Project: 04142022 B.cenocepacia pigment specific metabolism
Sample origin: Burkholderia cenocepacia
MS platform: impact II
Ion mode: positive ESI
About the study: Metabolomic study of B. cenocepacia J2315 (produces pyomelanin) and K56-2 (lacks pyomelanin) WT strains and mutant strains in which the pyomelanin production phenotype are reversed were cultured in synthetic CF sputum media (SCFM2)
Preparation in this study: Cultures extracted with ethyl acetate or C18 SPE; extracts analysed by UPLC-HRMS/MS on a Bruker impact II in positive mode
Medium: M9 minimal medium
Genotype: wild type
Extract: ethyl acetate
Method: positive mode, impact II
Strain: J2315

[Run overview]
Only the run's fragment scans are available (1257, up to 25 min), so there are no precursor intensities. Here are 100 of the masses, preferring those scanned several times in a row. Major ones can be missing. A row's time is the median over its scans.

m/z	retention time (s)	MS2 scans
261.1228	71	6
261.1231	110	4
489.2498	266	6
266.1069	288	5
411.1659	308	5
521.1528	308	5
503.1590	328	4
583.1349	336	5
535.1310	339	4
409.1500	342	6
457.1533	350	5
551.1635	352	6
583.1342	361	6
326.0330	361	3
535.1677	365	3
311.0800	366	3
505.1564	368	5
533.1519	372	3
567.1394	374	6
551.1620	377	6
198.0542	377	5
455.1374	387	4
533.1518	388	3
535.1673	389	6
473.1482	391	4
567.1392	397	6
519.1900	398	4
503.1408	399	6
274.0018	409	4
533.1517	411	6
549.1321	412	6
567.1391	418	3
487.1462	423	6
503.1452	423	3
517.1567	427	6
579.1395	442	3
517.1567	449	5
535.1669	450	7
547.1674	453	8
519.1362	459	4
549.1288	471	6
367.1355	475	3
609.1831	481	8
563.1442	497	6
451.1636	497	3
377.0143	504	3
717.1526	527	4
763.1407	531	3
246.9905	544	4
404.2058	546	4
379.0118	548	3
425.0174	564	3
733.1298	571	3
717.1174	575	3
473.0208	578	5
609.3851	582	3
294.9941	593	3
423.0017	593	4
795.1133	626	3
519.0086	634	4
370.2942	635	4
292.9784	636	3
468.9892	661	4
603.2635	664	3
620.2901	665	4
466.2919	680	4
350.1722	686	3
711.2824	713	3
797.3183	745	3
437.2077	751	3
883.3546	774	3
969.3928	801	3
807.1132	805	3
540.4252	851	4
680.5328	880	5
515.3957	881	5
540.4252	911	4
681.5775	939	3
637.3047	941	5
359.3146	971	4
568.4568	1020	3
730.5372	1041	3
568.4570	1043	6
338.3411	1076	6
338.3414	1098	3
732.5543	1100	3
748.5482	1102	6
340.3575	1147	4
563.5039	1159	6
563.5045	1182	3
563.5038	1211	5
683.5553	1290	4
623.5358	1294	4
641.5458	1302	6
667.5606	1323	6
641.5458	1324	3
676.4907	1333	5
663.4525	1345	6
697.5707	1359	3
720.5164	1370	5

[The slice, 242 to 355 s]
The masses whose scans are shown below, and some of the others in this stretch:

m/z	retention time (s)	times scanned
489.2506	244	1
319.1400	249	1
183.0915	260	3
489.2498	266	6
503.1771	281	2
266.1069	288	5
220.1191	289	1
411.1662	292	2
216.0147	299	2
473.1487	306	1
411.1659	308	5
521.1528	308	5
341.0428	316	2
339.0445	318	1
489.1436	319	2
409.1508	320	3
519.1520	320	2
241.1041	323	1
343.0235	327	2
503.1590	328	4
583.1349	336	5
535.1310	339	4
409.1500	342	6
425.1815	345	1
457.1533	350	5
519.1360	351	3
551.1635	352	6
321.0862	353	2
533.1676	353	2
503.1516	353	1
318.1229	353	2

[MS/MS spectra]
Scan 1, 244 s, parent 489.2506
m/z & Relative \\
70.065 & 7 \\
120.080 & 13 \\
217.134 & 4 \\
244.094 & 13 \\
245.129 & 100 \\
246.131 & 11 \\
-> The ion is C28H33N4O4+.
Assigned peaks: 70.065 = C4H8N+ | 120.080 = C8H10N+ | 244.094 = C12H12N4O2+• | 245.129 = C14H17N2O2+

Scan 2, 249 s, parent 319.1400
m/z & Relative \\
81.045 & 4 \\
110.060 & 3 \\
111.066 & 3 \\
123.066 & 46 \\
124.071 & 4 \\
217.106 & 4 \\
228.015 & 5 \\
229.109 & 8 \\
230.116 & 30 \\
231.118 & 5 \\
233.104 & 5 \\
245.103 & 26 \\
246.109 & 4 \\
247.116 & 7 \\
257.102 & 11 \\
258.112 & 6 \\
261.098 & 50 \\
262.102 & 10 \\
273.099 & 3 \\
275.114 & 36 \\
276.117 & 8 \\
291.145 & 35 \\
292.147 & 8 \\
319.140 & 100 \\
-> C15H19N4O4+; most likely C15H18N4O4 as [M+H]+. No structure assigned.
Assigned peaks: 81.045 = C4H5N2+ | 110.060 = C6H8NO+ | 111.066 = C4H7N4+ | 123.066 = C5H7N4+ | 217.106 = C11H13N4O+ | 230.116 = C14H16NO2+ (loss of CH3N3O2) | 245.103 = C12H13N4O2+ (loss of C3H6O2) | 247.116 = C12H15N4O2+ (loss of C3H4O2) | 257.102 = C13H13N4O2+ (loss of C2H6O2) | 261.098 = C12H13N4O3+ (loss of C3H6O) | 275.114 = C13H15N4O3+ (loss of C2H4O) | 291.145 = C14H19N4O3+ (loss of CO) | 319.140 = C15H19N4O4+ precursor

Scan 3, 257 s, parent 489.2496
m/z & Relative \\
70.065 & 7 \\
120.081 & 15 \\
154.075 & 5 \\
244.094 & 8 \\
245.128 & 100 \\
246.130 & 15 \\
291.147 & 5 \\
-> The ion is C28H33N4O4+.
Assigned peaks: 70.065 = C4H8N+ | 120.081 = C8H10N+ | 245.128 = C14H17N2O2+ | 291.147 = C19H19N2O+

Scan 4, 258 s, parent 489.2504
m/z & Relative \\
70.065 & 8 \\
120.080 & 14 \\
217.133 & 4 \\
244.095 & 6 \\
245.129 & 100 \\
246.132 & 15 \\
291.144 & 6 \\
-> The ion is C28H33N4O4+. Likely class: Carboxylic acids and derivatives.
Assigned peaks: 70.065 = C4H8N+ | 120.080 = C8H10N+ | 245.129 = C14H17N2O2+ | 291.144 = C14H19N4O3+

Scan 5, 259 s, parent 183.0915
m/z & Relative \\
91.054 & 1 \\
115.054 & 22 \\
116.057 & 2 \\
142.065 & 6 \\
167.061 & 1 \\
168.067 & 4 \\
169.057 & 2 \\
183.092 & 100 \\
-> Best structure, with high confidence: Harman, Cc1nccc2c1[nH]c1ccccc12 (C12H10N2, [M+H]+).
Chance of each structure for C12H10N2 [M+H]+: Harman, Cc1nccc2c1[nH]c1ccccc12: 92% | not listed: 8%
Assigned peaks: 91.054 = C7H7+ (loss of C5H4N2) | 115.054 = C9H7+ (loss of C3H4N2) | 142.065 = C10H8N+ (loss of C2H3N) | 167.061 = C11H7N2+ (loss of CH4) | 168.067 = C11H8N2+• | 183.092 = C12H11N2+ precursor

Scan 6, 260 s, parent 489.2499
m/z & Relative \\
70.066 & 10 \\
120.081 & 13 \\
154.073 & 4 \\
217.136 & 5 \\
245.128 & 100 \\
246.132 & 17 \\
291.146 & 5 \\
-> The ion is C28H33N4O4+. Likely class: Carboxylic acids and derivatives.
Assigned peaks: 70.066 = C4H8N+ | 120.081 = C8H10N+ | 245.128 = C14H17N2O2+

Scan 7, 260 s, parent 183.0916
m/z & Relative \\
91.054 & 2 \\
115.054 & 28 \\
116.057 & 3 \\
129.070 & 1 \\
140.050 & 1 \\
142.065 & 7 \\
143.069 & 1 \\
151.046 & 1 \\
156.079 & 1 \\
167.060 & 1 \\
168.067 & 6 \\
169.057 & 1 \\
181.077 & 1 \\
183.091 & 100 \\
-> Best structure, with high confidence: Harman, Cc1nccc2c1[nH]c1ccccc12 (C12H10N2, [M+H]+).
Chance of each structure for C12H10N2 [M+H]+: Harman, Cc1nccc2c1[nH]c1ccccc12: 93% | not listed: 7%
Assigned peaks: 91.054 = C7H7+ (loss of C5H4N2) | 115.054 = C9H7+ (loss of C3H4N2) | 142.065 = C10H8N+ (loss of C2H3N) | 168.067 = C11H8N2+• | 183.091 = C12H11N2+ precursor

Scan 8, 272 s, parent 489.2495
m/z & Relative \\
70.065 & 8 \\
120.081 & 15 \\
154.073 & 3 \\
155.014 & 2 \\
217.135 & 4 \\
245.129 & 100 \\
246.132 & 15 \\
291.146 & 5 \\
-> The ion is C28H33N4O4+. Likely class: Carboxylic acids and derivatives.
Assigned peaks: 70.065 = C4H8N+ | 120.081 = C8H10N+ | 245.129 = C14H17N2O2+

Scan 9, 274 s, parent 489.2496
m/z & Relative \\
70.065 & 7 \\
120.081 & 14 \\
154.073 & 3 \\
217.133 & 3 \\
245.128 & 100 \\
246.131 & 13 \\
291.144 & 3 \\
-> The ion is C28H33N4O4+.
Assigned peaks: 70.065 = C4H8N+ | 120.081 = C8H10N+ | 245.128 = C14H17N2O2+

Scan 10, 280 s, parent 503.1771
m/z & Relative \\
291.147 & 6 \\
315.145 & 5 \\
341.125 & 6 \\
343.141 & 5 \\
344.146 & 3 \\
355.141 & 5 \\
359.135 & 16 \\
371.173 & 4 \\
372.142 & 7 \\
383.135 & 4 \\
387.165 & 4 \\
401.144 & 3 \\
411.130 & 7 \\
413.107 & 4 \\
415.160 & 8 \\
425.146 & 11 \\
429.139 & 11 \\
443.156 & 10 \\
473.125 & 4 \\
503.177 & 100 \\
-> Neutral losses: C2H4O2 to 443.156, C6H10O5 to 341.125. No formula scored well. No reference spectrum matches.

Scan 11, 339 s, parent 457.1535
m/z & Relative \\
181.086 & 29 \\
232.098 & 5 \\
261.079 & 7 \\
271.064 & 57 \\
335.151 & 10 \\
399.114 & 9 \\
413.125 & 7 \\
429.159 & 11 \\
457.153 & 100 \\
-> C22H25N4O5S+; most likely C22H24N4O5S as [M+H]+. No structure assigned.
Assigned peaks: 181.086 = C10H13O3+ | 399.114 = C19H19N4O4S+ (loss of C3H6O) | 413.125 = C20H21N4O4S+ (loss of C2H4O) | 429.159 = C21H25N4O4S+ (loss of CO) | 457.153 = C22H25N4O5S+ precursor

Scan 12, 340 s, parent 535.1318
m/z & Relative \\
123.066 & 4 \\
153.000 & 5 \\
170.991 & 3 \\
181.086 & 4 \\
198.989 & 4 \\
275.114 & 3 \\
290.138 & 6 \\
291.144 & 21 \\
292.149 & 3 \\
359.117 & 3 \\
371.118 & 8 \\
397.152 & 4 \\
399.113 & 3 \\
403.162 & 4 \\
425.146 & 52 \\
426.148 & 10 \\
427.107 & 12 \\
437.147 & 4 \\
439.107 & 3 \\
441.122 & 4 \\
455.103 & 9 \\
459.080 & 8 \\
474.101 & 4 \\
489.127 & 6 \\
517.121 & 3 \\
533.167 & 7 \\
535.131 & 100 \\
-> Level 4: C20H19FN8O9 | [M+H]+.
Assigned peaks: 403.162 = C17H20FN8O3+ | 459.080 = C17H12FN8O7+ (loss of C3H8O2) | 489.127 = C19H18FN8O7+ (loss of CH2O2) | 517.121 = C20H18FN8O8+ (loss of H2O) | 535.131 = C20H20FN8O9+ precursor

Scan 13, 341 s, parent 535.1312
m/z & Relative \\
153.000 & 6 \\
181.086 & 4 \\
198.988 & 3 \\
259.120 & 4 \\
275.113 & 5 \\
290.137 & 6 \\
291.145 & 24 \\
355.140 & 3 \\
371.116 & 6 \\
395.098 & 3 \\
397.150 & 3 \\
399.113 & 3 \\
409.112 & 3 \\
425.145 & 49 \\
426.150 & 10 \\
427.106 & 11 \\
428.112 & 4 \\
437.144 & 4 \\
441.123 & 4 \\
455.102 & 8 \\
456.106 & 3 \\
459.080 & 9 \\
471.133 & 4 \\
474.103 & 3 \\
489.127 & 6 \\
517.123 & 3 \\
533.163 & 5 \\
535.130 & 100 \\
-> Neutral losses: CH2O2 to 489.127. Tentative formulas, best first: C31H23N2O5S+, score 0.13. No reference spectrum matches.

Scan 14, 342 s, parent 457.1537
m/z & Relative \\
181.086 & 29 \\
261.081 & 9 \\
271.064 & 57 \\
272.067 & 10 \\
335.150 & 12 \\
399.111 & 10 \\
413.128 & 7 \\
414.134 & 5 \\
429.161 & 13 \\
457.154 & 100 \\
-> C22H25N4O5S+; most likely C22H24N4O5S as [M+H]+. No structure assigned.
Assigned peaks: 181.086 = C10H13O3+ | 335.150 = C19H19N4O2+ | 399.111 = C19H19N4O4S+ (loss of C3H6O) | 413.128 = C20H21N4O4S+ (loss of C2H4O) | 429.161 = C21H25N4O4S+ (loss of CO) | 457.154 = C22H25N4O5S+ precursor

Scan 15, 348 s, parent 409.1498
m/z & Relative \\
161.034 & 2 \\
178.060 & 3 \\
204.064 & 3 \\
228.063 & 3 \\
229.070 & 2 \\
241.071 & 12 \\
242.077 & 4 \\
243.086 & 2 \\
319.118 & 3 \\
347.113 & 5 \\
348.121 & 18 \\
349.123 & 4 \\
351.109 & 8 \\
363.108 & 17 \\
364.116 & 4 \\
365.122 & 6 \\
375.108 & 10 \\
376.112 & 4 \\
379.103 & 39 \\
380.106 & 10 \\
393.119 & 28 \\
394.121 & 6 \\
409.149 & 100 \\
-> C21H21N4O5+; most likely C21H20N4O5 as [M+H]+. No structure assigned. A better scan would help confirm this.
Assigned peaks: 161.034 = C8H5N2O2+ | 178.060 = C8H8N3O2+ | 204.064 = C11H10NO3+ | 229.070 = C11H9N4O2+ | 241.071 = C12H9N4O2+ | 243.086 = C12H11N4O2+ | 319.118 = C18H15N4O2+ (loss of C3H6O3) | 347.113 = C19H15N4O3+ (loss of C2H6O2) | 351.109 = C18H15N4O4+ (loss of C3H6O) | 363.108 = C19H15N4O4+ (loss of C2H6O) | 365.122 = C19H17N4O4+ (loss of C2H4O) | 375.108 = C20H15N4O4+ | 379.103 = C19H15N4O5+ (loss of C2H6) | 393.119 = C20H17N4O5+ (loss of CH4) | 409.149 = C21H21N4O5+ precursor

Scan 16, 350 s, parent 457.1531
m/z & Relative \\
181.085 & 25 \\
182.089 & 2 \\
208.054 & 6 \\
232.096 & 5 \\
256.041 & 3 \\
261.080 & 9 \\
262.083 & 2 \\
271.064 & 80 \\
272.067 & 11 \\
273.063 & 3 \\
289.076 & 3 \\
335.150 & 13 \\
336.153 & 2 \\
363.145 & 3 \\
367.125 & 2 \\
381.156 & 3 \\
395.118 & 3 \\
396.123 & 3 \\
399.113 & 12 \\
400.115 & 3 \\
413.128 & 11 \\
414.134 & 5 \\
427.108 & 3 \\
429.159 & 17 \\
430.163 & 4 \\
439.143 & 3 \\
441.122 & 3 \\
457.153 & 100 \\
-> C22H25N4O5S+; most likely C22H24N4O5S as [M+H]+. No structure assigned.
Assigned peaks: 181.085 = C10H13O3+ | 208.054 = C9H10N3OS+ | 232.096 = C13H14NO3+ | 256.041 = C14H10NO2S+ | 335.150 = C19H19N4O2+ | 395.118 = C20H19N4O3S+ (loss of C2H6O2) | 399.113 = C19H19N4O4S+ (loss of C3H6O) | 413.128 = C20H21N4O4S+ (loss of C2H4O) | 429.159 = C21H25N4O4S+ (loss of CO) | 457.153 = C22H25N4O5S+ precursor

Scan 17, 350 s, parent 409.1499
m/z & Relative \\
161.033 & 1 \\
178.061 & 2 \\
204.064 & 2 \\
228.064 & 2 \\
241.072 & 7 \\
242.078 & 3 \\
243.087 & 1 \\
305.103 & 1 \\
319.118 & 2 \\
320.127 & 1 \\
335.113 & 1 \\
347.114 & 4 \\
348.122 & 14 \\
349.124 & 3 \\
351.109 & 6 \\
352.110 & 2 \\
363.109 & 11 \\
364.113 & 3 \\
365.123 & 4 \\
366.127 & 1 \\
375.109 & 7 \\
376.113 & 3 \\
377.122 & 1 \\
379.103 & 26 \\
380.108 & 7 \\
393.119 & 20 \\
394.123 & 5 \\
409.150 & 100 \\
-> C21H21N4O5+; most likely C21H20N4O5 as [M+H]+. No structure assigned. A better scan would help confirm this.
Assigned peaks: 161.033 = C8H5N2O2+ | 178.061 = C8H8N3O2+ | 204.064 = C11H10NO3+ | 243.087 = C12H11N4O2+ | 319.118 = C18H15N4O2+ (loss of C3H6O3) | 320.127 = C20H18NO3+ (loss of CH3N3O2) | 347.114 = C19H15N4O3+ (loss of C2H6O2) | 351.109 = C18H15N4O4+ (loss of C3H6O) | 363.109 = C19H15N4O4+ (loss of C2H6O) | 365.123 = C19H17N4O4+ (loss of C2H4O) | 375.109 = C20H15N4O4+ | 377.122 = C20H17N4O4+ (loss of CH4O) | 379.103 = C19H15N4O5+ (loss of C2H6) | 393.119 = C20H17N4O5+ (loss of CH4) | 409.150 = C21H21N4O5+ precursor

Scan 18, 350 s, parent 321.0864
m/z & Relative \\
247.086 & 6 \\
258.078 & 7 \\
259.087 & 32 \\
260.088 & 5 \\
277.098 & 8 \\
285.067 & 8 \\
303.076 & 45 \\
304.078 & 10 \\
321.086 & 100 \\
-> C18H13N2O4+; most likely C18H12N2O4 as [M+H]+. No structure assigned.
Assigned peaks: 247.086 = C16H11N2O+ (loss of C2H2O3) | 258.078 = C17H10N2O+• | 259.087 = C17H11N2O+ (loss of CH2O3) | 277.098 = C17H13N2O2+ (loss of CO2) | 303.076 = C18H11N2O3+ (loss of H2O) | 321.086 = C18H13N2O4+ precursor

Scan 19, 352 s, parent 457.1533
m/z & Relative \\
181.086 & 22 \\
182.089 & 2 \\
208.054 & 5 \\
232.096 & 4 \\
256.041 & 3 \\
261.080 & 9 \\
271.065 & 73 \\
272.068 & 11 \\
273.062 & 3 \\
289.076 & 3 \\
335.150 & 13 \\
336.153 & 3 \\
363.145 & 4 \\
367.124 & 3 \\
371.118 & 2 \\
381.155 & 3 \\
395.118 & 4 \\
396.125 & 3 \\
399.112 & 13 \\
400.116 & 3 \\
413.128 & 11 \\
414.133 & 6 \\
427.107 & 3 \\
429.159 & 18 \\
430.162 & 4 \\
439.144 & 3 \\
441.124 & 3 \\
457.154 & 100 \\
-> C22H25N4O5S+; most likely C22H24N4O5S as [M+H]+. No structure assigned.
Assigned peaks: 181.086 = C10H13O3+ | 208.054 = C9H10N3OS+ | 232.096 = C13H14NO3+ | 256.041 = C14H10NO2S+ | 395.118 = C20H19N4O3S+ (loss of C2H6O2) | 399.112 = C19H19N4O4S+ (loss of C3H6O) | 413.128 = C20H21N4O4S+ (loss of C2H4O) | 427.107 = C20H19N4O5S+ (loss of C2H6) | 429.159 = C21H25N4O4S+ (loss of CO) | 457.154 = C22H25N4O5S+ precursor

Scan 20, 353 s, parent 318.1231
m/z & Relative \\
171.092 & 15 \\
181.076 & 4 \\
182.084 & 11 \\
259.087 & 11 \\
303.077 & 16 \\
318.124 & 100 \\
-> Ion formula probably C19H16N3O2+.
Assigned peaks: 171.092 = C11H11N2+ | 181.076 = C12H9N2+ | 182.084 = C12H10N2+• | 259.087 = C17H11N2O+ (loss of C2H5NO) | 318.124 = C19H16N3O2+ precursor

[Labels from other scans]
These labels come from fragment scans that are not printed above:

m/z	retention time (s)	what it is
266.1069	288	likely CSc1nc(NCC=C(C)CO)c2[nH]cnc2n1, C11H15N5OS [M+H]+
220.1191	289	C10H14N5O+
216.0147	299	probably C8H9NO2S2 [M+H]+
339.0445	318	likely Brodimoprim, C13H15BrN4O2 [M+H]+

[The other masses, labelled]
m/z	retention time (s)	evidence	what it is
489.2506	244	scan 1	C28H33N4O4+
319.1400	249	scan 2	probably C15H18N4O4 [M+H]+
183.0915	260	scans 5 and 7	Harman, C12H10N2 [M+H]+
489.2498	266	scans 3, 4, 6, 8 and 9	C28H33N4O4+
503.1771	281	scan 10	unknown
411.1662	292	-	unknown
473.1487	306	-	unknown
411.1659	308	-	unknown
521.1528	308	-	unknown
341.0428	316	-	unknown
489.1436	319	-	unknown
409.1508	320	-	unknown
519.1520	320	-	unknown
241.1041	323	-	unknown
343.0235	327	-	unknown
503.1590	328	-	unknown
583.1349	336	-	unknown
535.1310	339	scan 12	probably C20H19FN8O9 [M+H]+
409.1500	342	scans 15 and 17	probably C21H20N4O5 [M+H]+
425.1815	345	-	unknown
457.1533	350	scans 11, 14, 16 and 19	probably C22H24N4O5S [M+H]+
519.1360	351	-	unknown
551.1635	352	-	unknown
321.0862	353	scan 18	probably C18H12N2O4 [M+H]+
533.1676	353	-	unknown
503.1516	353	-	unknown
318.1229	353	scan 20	tentatively C19H16N3O2+